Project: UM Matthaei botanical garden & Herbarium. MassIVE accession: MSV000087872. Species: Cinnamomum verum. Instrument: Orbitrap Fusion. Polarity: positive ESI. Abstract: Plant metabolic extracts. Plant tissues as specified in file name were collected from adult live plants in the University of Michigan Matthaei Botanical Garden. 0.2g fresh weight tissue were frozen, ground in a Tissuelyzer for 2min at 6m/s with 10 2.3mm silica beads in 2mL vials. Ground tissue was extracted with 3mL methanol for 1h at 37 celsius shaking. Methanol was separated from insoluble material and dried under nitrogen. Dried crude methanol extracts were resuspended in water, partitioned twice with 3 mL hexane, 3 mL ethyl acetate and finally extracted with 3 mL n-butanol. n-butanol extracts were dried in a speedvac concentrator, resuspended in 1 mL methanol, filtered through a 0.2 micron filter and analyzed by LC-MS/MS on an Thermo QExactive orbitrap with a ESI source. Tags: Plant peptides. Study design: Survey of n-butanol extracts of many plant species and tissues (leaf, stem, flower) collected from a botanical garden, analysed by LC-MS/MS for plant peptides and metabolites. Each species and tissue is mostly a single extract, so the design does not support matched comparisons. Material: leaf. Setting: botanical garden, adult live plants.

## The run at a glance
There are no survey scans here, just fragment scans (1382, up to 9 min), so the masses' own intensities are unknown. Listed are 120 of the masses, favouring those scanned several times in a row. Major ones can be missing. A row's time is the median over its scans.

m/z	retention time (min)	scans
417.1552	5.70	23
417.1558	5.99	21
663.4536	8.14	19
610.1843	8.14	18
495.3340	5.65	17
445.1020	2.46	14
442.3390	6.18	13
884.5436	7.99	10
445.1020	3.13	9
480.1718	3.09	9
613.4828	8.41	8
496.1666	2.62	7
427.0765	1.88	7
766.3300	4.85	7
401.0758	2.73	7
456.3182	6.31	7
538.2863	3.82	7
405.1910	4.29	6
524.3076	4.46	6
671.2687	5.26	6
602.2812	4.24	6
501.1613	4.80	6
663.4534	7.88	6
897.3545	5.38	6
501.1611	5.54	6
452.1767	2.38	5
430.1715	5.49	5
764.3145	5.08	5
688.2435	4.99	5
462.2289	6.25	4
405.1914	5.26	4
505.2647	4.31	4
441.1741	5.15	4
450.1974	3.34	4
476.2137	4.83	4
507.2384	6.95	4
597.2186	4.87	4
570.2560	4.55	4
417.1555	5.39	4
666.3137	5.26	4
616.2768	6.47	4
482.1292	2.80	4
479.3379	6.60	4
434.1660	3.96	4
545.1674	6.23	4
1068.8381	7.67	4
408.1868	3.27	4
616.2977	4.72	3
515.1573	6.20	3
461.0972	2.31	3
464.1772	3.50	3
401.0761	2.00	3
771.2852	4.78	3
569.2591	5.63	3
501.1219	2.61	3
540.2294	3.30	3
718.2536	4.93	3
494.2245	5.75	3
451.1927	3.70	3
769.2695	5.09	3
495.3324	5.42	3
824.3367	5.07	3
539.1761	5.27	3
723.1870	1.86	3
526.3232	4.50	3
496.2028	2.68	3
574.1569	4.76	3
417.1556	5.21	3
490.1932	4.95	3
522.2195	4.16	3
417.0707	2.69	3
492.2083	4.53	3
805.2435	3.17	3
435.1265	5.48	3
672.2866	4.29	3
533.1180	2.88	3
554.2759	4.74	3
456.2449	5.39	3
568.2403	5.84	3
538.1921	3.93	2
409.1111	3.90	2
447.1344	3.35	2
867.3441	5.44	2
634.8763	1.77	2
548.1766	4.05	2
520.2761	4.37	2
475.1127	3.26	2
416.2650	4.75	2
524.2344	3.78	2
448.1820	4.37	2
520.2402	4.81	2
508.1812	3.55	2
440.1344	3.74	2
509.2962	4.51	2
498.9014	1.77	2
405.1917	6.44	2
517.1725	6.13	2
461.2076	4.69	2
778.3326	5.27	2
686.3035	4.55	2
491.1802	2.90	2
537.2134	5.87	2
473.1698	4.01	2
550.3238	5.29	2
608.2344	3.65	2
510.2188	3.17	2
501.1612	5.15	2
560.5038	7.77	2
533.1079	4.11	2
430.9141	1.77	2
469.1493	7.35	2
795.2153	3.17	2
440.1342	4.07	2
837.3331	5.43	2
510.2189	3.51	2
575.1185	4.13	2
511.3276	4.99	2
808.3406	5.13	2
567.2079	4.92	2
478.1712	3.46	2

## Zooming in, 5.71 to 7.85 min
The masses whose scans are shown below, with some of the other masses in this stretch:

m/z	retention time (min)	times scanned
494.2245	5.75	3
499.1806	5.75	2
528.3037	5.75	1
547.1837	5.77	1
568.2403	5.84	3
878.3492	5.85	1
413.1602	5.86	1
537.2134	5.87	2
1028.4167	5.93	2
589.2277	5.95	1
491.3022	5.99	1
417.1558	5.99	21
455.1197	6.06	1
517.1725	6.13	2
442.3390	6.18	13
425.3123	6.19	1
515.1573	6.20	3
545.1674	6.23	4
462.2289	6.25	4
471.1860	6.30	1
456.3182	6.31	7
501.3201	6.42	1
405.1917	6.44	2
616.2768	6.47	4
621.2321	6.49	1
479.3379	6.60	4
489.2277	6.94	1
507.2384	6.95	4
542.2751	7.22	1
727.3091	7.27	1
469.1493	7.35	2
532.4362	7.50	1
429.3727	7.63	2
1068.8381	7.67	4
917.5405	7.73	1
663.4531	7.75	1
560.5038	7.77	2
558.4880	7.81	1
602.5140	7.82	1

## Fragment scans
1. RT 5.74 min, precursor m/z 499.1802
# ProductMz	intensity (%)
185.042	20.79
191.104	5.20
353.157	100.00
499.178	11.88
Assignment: Ion formula C23H31O12+; adduct and structure open. A better scan would help confirm this.

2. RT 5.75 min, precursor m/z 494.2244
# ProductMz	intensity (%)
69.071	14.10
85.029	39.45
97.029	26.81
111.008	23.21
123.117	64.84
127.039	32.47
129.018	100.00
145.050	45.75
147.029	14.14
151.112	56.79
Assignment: Ion C21H36NO12+, likely [M+NH4]+ of C21H32O12; structure open. Confidence 0.98.
Fragment ions:
  69.071 C5H9+
  85.029 C4H5O2+
  97.029 C5H5O2+
  111.008 C5H3O3+
  123.117 C9H15+
  127.039 C6H7O3+
  129.018 C5H5O4+
  145.050 C6H9O4+
  147.029 C5H7O5+
  151.112 C10H15O+

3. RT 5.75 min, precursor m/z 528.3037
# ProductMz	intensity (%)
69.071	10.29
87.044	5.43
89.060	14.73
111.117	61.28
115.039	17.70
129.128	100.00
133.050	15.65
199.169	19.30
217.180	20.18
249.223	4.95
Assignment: Ion C23H46NO12+, likely [M+NH4]+ of C23H42O12; structure open. Confidence 0.95. Likely class: Fatty Acyls.
Fragment ions:
  69.071 C5H9+
  87.044 C4H7O2+
  89.060 C4H9O2+
  111.117 C8H15+
  115.039 C5H7O3+
  129.128 C8H17O+
  133.050 C5H9O4+
  199.169 C12H23O2+
  217.180 C12H25O3+

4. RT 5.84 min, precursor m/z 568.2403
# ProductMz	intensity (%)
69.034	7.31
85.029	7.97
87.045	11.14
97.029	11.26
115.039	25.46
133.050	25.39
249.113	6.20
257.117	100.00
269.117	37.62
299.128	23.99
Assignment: Ion C27H38NO12+, likely [M+NH4]+ of C27H34O12; structure open. Confidence 0.96.
Fragment ions:
  69.034 C4H5O+
  85.029 C4H5O2+
  87.045 C4H7O2+
  97.029 C5H5O2+
  115.039 C5H7O3+
  133.050 C5H9O4+
  249.113 C14H17O4+
  257.117 C16H17O3+
  269.117 C17H17O3+
  299.128 C18H19O4+

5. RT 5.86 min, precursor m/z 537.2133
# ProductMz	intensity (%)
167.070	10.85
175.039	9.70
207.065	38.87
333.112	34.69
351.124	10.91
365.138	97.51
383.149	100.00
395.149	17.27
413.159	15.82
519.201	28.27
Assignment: Tentative composition C30H33O9+. A better scan would help confirm this. Confidence 0.62.
Fragment ions:
  167.070 C9H11O3+
  175.039 C10H7O3+
  207.065 C11H11O4+
  333.112 C21H17O4+
  351.124 C21H19O5+
  365.138 C22H21O5+
  383.149 C22H23O6+
  395.149 C23H23O6+
  413.159 C23H25O7+
  519.201 C30H31O8+ loss of H2O

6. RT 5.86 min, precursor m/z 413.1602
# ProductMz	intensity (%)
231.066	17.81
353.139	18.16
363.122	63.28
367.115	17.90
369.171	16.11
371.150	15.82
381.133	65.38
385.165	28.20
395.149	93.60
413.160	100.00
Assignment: Ion formula C23H25O7+; adduct and structure open. Confidence 0.98.
Fragment ions:
  231.066 C13H11O4+
  353.139 C21H21O5+ loss of C2H4O2
  363.122 C22H19O5+
  369.171 C22H25O5+ loss of CO2
  371.150 C21H23O6+ loss of C2H2O
  381.133 C22H21O6+ loss of CH4O
  385.165 C22H25O6+ loss of CO
  395.149 C23H23O6+ loss of H2O
  413.160 precursor

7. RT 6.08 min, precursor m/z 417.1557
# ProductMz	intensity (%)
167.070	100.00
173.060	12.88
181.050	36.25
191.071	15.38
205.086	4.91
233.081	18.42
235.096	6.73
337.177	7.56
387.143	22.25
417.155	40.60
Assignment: [M+H-H2O]+ of C22H26O9; best candidate, uncertain: Ciwujiatone, COc1cc(C(=O)C2COC(c3cc(OC)c(O)c(OC)c3)C2CO)cc(OC)c1O. Confidence 0.60.
Structure candidates for C22H26O9 [M+H-H2O]+, most likely first:
  Ciwujiatone, COc1cc(C(=O)C2COC(c3cc(OC)c(O)c(OC)c3)C2CO)cc(OC)c1O (0.60)
  COc1cc(C2OCC3C2COC3(O)c2cc(OC)c(O)c(OC)c2)cc(OC)c1O (in silico) (0.03)
  not listed (0.37)
Fragment ions:
  167.070 C9H11O3+
  173.060 C11H9O2+
  181.050 C9H9O4+
  191.071 C11H11O3+
  205.086 C12H13O3+
  233.081 C13H13O4+
  235.096 C13H15O4+
  387.143 C21H23O7+ loss of CH2O
  417.155 precursor

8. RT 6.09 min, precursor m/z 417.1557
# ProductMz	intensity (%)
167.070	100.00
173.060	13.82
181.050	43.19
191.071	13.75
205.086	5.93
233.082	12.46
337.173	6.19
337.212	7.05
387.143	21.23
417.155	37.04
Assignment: [M+H-H2O]+ of C22H26O9; best candidate, uncertain: Ciwujiatone, COc1cc(C(=O)C2COC(c3cc(OC)c(O)c(OC)c3)C2CO)cc(OC)c1O. Confidence 0.59. Likely class: Furanoid lignans.
Structure candidates for C22H26O9 [M+H-H2O]+, most likely first:
  Ciwujiatone, COc1cc(C(=O)C2COC(c3cc(OC)c(O)c(OC)c3)C2CO)cc(OC)c1O (0.59)
  COc1cc(C2OCC3C2COC3(O)c2cc(OC)c(O)c(OC)c2)cc(OC)c1O (in silico) (0.03)
  not listed (0.38)
Fragment ions:
  167.070 C9H11O3+
  173.060 C11H9O2+
  181.050 C9H9O4+
  191.071 C11H11O3+
  205.086 C12H13O3+
  233.082 C13H13O4+
  387.143 C21H23O7+ loss of CH2O
  417.155 precursor

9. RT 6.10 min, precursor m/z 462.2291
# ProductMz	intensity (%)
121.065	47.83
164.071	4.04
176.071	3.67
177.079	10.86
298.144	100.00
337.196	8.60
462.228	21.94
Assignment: Candidate ion formulas, none certain: C25H33FNO6+, score 0.85; C28H32NO5+, score 0.14. Assuming C25H33FNO6+: assigned product ions: 337.196 C23H26FO+, 164.071 C9H10NO2+.

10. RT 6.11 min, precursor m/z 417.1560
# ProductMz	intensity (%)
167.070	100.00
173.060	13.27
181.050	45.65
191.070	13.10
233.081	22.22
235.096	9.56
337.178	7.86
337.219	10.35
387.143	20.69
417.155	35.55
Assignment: [M+H-H2O]+ of C22H26O9; best candidate, uncertain: Ciwujiatone, COc1cc(C(=O)C2COC(c3cc(OC)c(O)c(OC)c3)C2CO)cc(OC)c1O. Confidence 0.59. Likely class: Furanoid lignans.
Structure candidates for C22H26O9 [M+H-H2O]+, most likely first:
  Ciwujiatone, COc1cc(C(=O)C2COC(c3cc(OC)c(O)c(OC)c3)C2CO)cc(OC)c1O (0.59)
  COc1cc(C2OCC3C2COC3(O)c2cc(OC)c(O)c(OC)c2)cc(OC)c1O (in silico) (0.03)
  not listed (0.38)
Fragment ions:
  167.070 C9H11O3+
  173.060 C11H9O2+
  181.050 C9H9O4+
  191.070 C11H11O3+
  233.081 C13H13O4+
  235.096 C13H15O4+
  387.143 C21H23O7+ loss of CH2O
  417.155 precursor

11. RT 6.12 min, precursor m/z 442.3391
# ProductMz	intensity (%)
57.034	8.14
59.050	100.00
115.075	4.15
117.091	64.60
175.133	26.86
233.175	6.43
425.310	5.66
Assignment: [M+NH4]+ of C21H44O8, probably PPG (7), CC(O)COC(C)COC(C)COC(C)COC(C)COC(C)COC(C)CO. Confidence 0.86.
Structure candidates for C21H44O8 [M+NH4]+, most likely first:
  PPG (7), CC(O)COC(C)COC(C)COC(C)COC(C)COC(C)COC(C)CO (0.86)
  CC(O)COCC(C)OCC(C)OCC(C)OCC(C)OCC(C)OCC(C)O (0.03)
  not listed (0.11)
Fragment ions:
  57.034 C3H5O+
  59.050 C3H7O+
  115.075 C6H11O2+
  117.091 C6H13O2+
  175.133 C9H19O3+
  233.175 C12H25O4+
  425.310 C21H45O8+ loss of NH3

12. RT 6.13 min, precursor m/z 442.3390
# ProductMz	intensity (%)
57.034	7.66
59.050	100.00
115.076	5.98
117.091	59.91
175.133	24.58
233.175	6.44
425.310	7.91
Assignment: [M+NH4]+ of C21H44O8, probably PPG (7), CC(O)COC(C)COC(C)COC(C)COC(C)COC(C)COC(C)CO. Confidence 0.86. Likely class: Organooxygen compounds.
Structure candidates for C21H44O8 [M+NH4]+, most likely first:
  PPG (7), CC(O)COC(C)COC(C)COC(C)COC(C)COC(C)COC(C)CO (0.86)
  CC(O)COCC(C)OCC(C)OCC(C)OCC(C)OCC(C)OCC(C)O (0.03)
  not listed (0.11)
Fragment ions:
  57.034 C3H5O+
  59.050 C3H7O+
  115.076 C6H11O2+
  117.091 C6H13O2+
  175.133 C9H19O3+
  233.175 C12H25O4+
  425.310 C21H45O8+ loss of NH3

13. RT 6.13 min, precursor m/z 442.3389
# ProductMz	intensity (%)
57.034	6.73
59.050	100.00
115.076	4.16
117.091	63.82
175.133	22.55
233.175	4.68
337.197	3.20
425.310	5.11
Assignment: [M+NH4]+ of C21H44O8, probably PPG (7), CC(O)COC(C)COC(C)COC(C)COC(C)COC(C)COC(C)CO. Confidence 0.86. Likely class: Organooxygen compounds.
Structure candidates for C21H44O8 [M+NH4]+, most likely first:
  PPG (7), CC(O)COC(C)COC(C)COC(C)COC(C)COC(C)COC(C)CO (0.86)
  CC(O)COCC(C)OCC(C)OCC(C)OCC(C)OCC(C)OCC(C)O (0.03)
  not listed (0.11)
Fragment ions:
  57.034 C3H5O+
  59.050 C3H7O+
  115.076 C6H11O2+
  117.091 C6H13O2+
  175.133 C9H19O3+
  233.175 C12H25O4+
  425.310 C21H45O8+ loss of NH3

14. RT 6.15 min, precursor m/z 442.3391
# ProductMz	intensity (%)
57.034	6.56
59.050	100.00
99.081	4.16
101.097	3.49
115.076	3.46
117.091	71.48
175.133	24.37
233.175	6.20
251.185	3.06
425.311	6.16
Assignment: [M+NH4]+ of C21H44O8, probably PPG (7), CC(O)COC(C)COC(C)COC(C)COC(C)COC(C)COC(C)CO. Confidence 0.86. Likely class: Organooxygen compounds.
Structure candidates for C21H44O8 [M+NH4]+, most likely first:
  PPG (7), CC(O)COC(C)COC(C)COC(C)COC(C)COC(C)COC(C)CO (0.86)
  CC(O)COCC(C)OCC(C)OCC(C)OCC(C)OCC(C)OCC(C)O (0.03)
  not listed (0.11)
Fragment ions:
  57.034 C3H5O+
  59.050 C3H7O+
  99.081 C6H11O+
  117.091 C6H13O2+
  175.133 C9H19O3+
  233.175 C12H25O4+
  425.311 C21H45O8+ loss of NH3

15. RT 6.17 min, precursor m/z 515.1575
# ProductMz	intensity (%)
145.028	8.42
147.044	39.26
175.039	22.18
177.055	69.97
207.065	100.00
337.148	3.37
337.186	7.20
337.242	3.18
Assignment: Candidate ion formulas, none certain: C23H31O11S+, score 0.77. Assuming C23H31O11S+: assigned product ions: 207.065 C11H11O4+, 177.055 C10H9O3+, 175.039 C10H7O3+, 147.044 C9H7O2+, 145.028 C9H5O2+.

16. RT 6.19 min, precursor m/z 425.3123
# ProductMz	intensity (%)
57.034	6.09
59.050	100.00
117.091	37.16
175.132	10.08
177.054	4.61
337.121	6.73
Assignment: Elutes with scan 11, and together they fit one molecule, C21H44O8, as [M+NH4]+ there and [M+H]+ here. Neutral formula C21H44O8 ([M+H]+); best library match PPG (7), SMILES C(C)(COC(C)COC(C)CO)OCC(C)OCC(C)OCC(C)OCC(C)O.
Fragment ions:
  57.034 C3H5O+
  59.050 C3H7O+
  117.091 C6H13O2+
  175.132 C9H19O3+

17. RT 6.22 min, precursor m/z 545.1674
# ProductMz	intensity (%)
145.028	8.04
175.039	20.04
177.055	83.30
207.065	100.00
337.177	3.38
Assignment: Ion formula C27H29O12+; adduct and structure open. Confidence 0.99.
Fragment ions:
  145.028 C9H5O2+
  175.039 C10H7O3+
  177.055 C10H9O3+
  207.065 C11H11O4+

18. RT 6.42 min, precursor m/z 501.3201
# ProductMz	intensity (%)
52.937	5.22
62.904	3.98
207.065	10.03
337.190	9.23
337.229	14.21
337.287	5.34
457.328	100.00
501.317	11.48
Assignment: Tentative composition C30H45O6+. A better scan would help confirm this.

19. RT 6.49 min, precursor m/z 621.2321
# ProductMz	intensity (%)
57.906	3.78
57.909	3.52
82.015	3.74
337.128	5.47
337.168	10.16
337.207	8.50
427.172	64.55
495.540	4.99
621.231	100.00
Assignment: Ion C32H38NaO11+, likely [M+Na]+ of C32H38O11; structure open. This ion alone may not settle the call. Confidence 0.92.
Fragment ions:
  427.172 C22H28NaO7+
  621.231 precursor

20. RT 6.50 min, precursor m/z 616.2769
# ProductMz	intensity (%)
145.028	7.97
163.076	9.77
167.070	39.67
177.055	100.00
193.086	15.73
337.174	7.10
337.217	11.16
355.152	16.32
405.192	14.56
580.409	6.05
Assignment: Appears at about the same time as scan 19, and the two masses fit one molecule, C32H38O11, as [M+Na]+ there and [M+NH4]+ here. So this ion is probably C32H42NO11+.
Structure candidates for C32H38O11 [M+NH4]+, most likely first:
  COc1cc(C=CC(=O)OCC(Cc2cc(OC)c(O)c(OC)c2)C(CO)Cc2cc(OC)c(O)c(OC)c2)ccc1O (in silico) (0.16)
  not listed (0.84)
Fragment ions:
  145.028 C9H5O2+
  163.076 C10H11O2+
  167.070 C9H11O3+
  177.055 C10H9O3+
  193.086 C11H13O3+
  337.217 C23H29O2+
  355.152 C21H23O5+
  405.192 C22H29O7+

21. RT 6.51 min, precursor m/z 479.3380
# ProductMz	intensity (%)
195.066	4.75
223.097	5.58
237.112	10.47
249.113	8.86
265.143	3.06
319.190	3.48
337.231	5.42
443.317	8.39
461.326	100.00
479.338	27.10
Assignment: Ion formula C28H47O6+; adduct and structure open. Confidence 0.96.
Fragment ions:
  195.066 C10H11O4+
  223.097 C12H15O4+
  237.112 C13H17O4+
  249.113 C14H17O4+
  443.317 C28H43O4+ loss of 2 H2O
  461.326 C28H45O5+ loss of H2O
  479.338 precursor

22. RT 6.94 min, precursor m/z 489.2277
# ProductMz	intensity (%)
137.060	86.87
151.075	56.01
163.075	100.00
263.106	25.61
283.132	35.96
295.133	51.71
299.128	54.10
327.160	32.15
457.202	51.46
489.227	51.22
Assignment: Tentative composition C30H33O6+. Confidence 0.60.
Fragment ions:
  137.060 C8H9O2+
  151.075 C9H11O2+
  163.075 C10H11O2+
  263.106 C18H15O2+
  283.132 C18H19O3+
  295.133 C19H19O3+
  299.128 C18H19O4+
  327.160 C20H23O4+
  457.202 C29H29O5+ loss of CH4O
  489.227 precursor

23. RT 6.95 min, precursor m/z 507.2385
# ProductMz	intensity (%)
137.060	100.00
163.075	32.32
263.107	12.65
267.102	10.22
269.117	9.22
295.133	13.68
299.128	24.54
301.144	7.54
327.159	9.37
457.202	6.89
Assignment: Ion C30H35O7+, likely [M+H]+ of C30H34O7; structure open. Confidence 0.73.
Fragment ions:
  137.060 C8H9O2+
  163.075 C10H11O2+
  263.107 C18H15O2+
  267.102 C17H15O3+
  269.117 C17H17O3+
  295.133 C19H19O3+
  299.128 C18H19O4+
  301.144 C18H21O4+
  327.159 C20H23O4+
  457.202 C29H29O5+

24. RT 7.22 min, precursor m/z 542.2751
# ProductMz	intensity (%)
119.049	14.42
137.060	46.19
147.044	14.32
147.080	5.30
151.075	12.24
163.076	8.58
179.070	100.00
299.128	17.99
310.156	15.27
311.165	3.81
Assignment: Candidate ion formulas, none certain: C30H40NO8+, score 0.76. Assuming C30H40NO8+: fragments: 299.128 C18H19O4+, 179.070 C10H11O3+, 163.076 C10H11O2+, 151.075 C9H11O2+, 147.080 C10H11O+, 147.044 C9H7O2+, 137.060 C8H9O2+, 119.049 C8H7O+.

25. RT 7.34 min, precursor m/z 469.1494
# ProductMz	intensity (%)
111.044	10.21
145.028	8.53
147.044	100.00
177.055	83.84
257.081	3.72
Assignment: Ion formula C25H25O9+; adduct and structure open. Confidence 0.99. Likely class: Cinnamic acids and derivatives.
Fragment ions:
  111.044 C6H7O2+
  145.028 C9H5O2+
  147.044 C9H7O2+
  177.055 C10H9O3+

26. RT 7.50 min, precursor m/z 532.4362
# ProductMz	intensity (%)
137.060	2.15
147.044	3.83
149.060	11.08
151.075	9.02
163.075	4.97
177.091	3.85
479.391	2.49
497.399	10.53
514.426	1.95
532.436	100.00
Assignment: Tentative composition C33H58NO4+. Confidence 0.83.
Fragment ions:
  137.060 C8H9O2+
  147.044 C9H7O2+
  149.060 C9H9O2+
  151.075 C9H11O2+
  163.075 C10H11O2+
  177.091 C11H13O2+
  479.391 C33H51O2+ loss of 2 H2O + NH3
  497.399 C33H53O3+ loss of H2O + NH3
  514.426 C33H56NO3+ loss of H2O
  532.436 precursor

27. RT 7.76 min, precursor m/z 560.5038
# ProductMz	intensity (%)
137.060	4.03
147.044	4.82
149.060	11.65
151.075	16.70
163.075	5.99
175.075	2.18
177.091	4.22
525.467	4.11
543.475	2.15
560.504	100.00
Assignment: Ion formula C36H66NO3+; adduct and structure open. Confidence 0.98.
Fragment ions:
  137.060 C8H9O2+
  147.044 C9H7O2+
  149.060 C9H9O2+
  151.075 C9H11O2+
  163.075 C10H11O2+
  175.075 C11H11O2+
  177.091 C11H13O2+
  525.467 C36H61O2+ loss of H2O + NH3
  543.475 C36H63O3+ loss of NH3
  560.504 precursor

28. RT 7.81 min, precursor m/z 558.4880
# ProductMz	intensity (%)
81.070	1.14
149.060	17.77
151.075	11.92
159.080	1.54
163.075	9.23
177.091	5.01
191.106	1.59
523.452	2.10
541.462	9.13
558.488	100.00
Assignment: Tentative composition C36H64NO3+. Confidence 0.88.
Fragment ions:
  81.070 C6H9+
  149.060 C9H9O2+
  151.075 C9H11O2+
  159.080 C11H11O+
  163.075 C10H11O2+
  177.091 C11H13O2+
  523.452 C36H59O2+ loss of H2O + NH3
  541.462 C36H61O3+ loss of NH3
  558.488 precursor

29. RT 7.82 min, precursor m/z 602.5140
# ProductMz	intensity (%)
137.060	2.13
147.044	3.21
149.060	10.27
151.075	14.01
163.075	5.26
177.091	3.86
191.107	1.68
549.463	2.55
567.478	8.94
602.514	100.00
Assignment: Ion formula C38H68NO4+; adduct and structure open. Confidence 0.95.
Fragment ions:
  137.060 C8H9O2+
  147.044 C9H7O2+
  149.060 C9H9O2+
  151.075 C9H11O2+
  163.075 C10H11O2+
  177.091 C11H13O2+
  191.107 C12H15O2+
  567.478 C38H63O3+ loss of H2O + NH3
  602.514 precursor

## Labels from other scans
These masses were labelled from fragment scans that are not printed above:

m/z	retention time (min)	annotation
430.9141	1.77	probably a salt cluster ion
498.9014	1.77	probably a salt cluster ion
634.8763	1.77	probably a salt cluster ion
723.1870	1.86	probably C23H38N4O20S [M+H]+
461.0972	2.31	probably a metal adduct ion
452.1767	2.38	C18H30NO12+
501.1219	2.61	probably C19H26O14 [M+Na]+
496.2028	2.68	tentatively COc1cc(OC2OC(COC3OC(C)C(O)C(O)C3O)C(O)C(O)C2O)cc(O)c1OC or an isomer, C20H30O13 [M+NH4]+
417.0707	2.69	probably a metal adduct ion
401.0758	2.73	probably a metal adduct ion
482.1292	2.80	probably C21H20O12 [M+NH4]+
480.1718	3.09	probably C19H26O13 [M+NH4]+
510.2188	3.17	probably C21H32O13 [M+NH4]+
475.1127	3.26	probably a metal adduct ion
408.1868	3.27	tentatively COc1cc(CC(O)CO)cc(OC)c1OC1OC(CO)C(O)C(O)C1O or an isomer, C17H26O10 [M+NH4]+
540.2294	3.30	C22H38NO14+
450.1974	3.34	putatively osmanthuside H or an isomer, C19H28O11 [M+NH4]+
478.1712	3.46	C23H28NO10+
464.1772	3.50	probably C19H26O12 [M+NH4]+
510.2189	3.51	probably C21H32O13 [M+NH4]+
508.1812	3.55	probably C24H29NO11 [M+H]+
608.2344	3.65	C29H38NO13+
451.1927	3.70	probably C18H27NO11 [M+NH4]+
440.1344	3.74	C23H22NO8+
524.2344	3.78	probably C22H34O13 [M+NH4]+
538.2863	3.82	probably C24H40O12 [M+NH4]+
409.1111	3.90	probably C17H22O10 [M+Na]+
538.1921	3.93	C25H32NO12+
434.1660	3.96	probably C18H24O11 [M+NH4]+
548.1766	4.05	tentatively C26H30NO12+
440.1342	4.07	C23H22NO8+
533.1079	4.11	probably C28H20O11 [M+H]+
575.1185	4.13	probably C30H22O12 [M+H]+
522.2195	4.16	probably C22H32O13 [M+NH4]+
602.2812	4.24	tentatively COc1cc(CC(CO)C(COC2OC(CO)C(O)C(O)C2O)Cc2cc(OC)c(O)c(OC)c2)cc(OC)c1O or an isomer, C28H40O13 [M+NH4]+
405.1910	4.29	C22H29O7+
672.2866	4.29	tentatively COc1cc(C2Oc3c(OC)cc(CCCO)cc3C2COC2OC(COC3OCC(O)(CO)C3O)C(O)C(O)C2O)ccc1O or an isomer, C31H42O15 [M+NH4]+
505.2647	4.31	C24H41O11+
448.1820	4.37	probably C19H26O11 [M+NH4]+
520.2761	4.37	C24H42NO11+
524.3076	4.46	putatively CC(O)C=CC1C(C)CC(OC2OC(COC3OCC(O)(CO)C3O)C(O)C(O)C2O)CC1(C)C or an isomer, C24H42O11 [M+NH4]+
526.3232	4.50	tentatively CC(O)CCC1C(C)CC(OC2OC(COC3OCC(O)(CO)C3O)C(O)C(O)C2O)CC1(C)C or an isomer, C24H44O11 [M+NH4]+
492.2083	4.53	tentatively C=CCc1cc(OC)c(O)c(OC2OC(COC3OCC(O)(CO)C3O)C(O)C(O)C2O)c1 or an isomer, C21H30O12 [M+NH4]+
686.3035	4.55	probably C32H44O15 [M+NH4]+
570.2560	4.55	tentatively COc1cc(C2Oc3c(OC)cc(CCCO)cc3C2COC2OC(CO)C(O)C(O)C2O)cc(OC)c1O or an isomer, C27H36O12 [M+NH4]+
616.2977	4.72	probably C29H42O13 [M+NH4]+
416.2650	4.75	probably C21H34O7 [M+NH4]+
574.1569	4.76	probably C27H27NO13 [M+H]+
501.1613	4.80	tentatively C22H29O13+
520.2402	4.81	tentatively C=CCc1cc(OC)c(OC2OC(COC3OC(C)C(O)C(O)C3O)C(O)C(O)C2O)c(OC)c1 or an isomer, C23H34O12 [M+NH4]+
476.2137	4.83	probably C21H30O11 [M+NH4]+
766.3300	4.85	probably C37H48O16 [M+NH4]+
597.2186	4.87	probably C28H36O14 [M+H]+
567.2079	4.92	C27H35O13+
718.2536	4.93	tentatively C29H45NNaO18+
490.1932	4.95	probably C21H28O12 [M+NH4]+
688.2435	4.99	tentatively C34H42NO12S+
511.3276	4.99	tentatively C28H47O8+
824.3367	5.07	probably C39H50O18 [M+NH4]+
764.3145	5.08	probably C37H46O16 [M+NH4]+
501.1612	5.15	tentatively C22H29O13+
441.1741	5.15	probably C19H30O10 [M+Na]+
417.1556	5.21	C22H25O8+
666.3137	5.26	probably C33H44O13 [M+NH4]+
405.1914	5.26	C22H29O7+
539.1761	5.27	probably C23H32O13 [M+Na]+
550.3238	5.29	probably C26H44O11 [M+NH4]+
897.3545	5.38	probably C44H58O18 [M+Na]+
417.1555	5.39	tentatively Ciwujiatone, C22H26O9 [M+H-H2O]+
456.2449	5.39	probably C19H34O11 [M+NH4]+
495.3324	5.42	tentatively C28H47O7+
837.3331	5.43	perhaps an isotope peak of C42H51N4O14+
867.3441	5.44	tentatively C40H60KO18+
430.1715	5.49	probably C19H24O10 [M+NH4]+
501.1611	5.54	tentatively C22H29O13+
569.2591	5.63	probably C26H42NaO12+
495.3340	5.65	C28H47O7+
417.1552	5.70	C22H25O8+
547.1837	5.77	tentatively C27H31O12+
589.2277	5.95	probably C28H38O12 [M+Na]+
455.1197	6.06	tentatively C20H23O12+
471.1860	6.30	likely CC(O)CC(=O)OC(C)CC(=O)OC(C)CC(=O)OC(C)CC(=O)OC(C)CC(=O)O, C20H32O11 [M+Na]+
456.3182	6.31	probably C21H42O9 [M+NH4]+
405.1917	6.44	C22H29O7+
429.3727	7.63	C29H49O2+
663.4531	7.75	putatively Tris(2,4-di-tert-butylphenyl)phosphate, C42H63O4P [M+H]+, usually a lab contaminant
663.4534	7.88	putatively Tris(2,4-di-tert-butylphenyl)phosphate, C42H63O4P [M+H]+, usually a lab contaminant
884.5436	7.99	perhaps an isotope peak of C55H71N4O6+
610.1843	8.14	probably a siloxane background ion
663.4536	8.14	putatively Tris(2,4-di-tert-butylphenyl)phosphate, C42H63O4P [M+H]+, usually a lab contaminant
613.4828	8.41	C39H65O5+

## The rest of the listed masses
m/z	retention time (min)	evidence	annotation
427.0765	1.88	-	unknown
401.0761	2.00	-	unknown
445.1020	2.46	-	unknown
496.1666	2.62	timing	probably [M+NH4]+ of the molecule that gives 501.1219 (C19H26O14)
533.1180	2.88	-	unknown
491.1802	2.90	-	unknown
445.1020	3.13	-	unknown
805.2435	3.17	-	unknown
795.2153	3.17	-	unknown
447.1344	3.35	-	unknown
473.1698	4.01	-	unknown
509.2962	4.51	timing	probably [M+H]+ of the molecule that gives 526.3232 (C24H44O11)
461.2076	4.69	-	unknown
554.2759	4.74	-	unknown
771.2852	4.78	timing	probably [M+Na]+ of the molecule that gives 766.3300 (C37H48O16)
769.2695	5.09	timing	probably [M+Na]+ of the molecule that gives 764.3145 (C37H46O16)
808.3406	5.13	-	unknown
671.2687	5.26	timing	probably [M+Na]+ of the molecule that gives 666.3137 (C33H44O13)
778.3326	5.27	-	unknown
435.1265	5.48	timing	probably [M+Na]+ of the molecule that gives 430.1715 (C19H24O10)
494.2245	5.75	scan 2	probably C21H32O12 [M+NH4]+
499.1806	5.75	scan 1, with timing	probably C23H31O12+, though it may just be [M+Na]+ of the molecule that gives 494.2245 (C21H32O12)
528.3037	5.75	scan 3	probably C23H42O12 [M+NH4]+
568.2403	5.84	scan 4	probably C27H34O12 [M+NH4]+
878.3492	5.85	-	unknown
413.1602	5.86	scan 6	C23H25O7+
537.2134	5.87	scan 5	tentatively C30H33O9+
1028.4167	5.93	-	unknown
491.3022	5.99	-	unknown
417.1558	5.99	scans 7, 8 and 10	tentatively Ciwujiatone, C22H26O9 [M+H-H2O]+
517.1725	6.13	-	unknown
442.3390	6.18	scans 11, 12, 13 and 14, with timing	probably [M+NH4]+ of the molecule that gives 425.3123 (putatively PPG (7)), usually a lab contaminant
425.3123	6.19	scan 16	putatively PPG (7), C21H44O8 [M+H]+, usually a lab contaminant
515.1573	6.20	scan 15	unknown
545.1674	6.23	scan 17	C27H29O12+
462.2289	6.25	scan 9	unknown
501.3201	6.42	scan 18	tentatively C30H45O6+
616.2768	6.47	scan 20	probably C32H38O11 [M+NH4]+
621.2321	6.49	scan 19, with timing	probably [M+Na]+ of the molecule that gives 616.2768 (C32H38O11)
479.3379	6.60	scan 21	C28H47O6+
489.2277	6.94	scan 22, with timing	probably [M+H-H2O]+ of the molecule that gives 507.2384 (C30H34O7)
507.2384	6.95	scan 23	probably C30H34O7 [M+H]+
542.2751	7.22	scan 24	unknown
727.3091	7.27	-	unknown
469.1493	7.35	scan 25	C25H25O9+
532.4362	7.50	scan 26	tentatively C33H58NO4+
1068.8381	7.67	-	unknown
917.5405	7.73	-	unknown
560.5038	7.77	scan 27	C36H66NO3+
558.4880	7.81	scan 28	tentatively C36H64NO3+
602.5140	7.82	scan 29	C38H68NO4+

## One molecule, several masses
- At 2.61 min, 2 masses probably come from one molecule, C19H26O14: 501.1219 [M+Na]+ and 496.1666 [M+NH4]+.
- At 4.50 min, 2 masses probably come from one molecule, tentatively CC(O)CCC1C(C)CC(OC2OC(COC3OCC(O)(CO)C3O)C(O)C(O)C2O)CC1(C)C or an isomer (C24H44O11): 526.3232 [M+NH4]+ and 509.2962 [M+H]+.
- At 4.85 min, 2 masses probably come from one molecule, C37H48O16: 766.3300 [M+NH4]+ and 771.2852 [M+Na]+.
- At 5.08 min, 2 masses probably come from one molecule, C37H46O16: 764.3145 [M+NH4]+ and 769.2695 [M+Na]+.
- At 5.26 min, 2 masses probably come from one molecule, C33H44O13: 666.3137 [M+NH4]+ and 671.2687 [M+Na]+.
- At 5.49 min, 2 masses probably come from one molecule, C19H24O10: 430.1715 [M+NH4]+ and 435.1265 [M+Na]+.
- At 6.19 min, 2 masses probably come from one molecule, putatively PPG (7) (C21H44O8), usually a lab contaminant: 425.3123 [M+H]+ and 442.3390 [M+NH4]+.
- At 6.47 min, 2 masses probably come from one molecule, C32H38O11: 616.2768 [M+NH4]+ and 621.2321 [M+Na]+.
- At 6.95 min, 2 masses probably come from one molecule, C30H34O7: 507.2384 [M+H]+ and 489.2277 [M+H-H2O]+.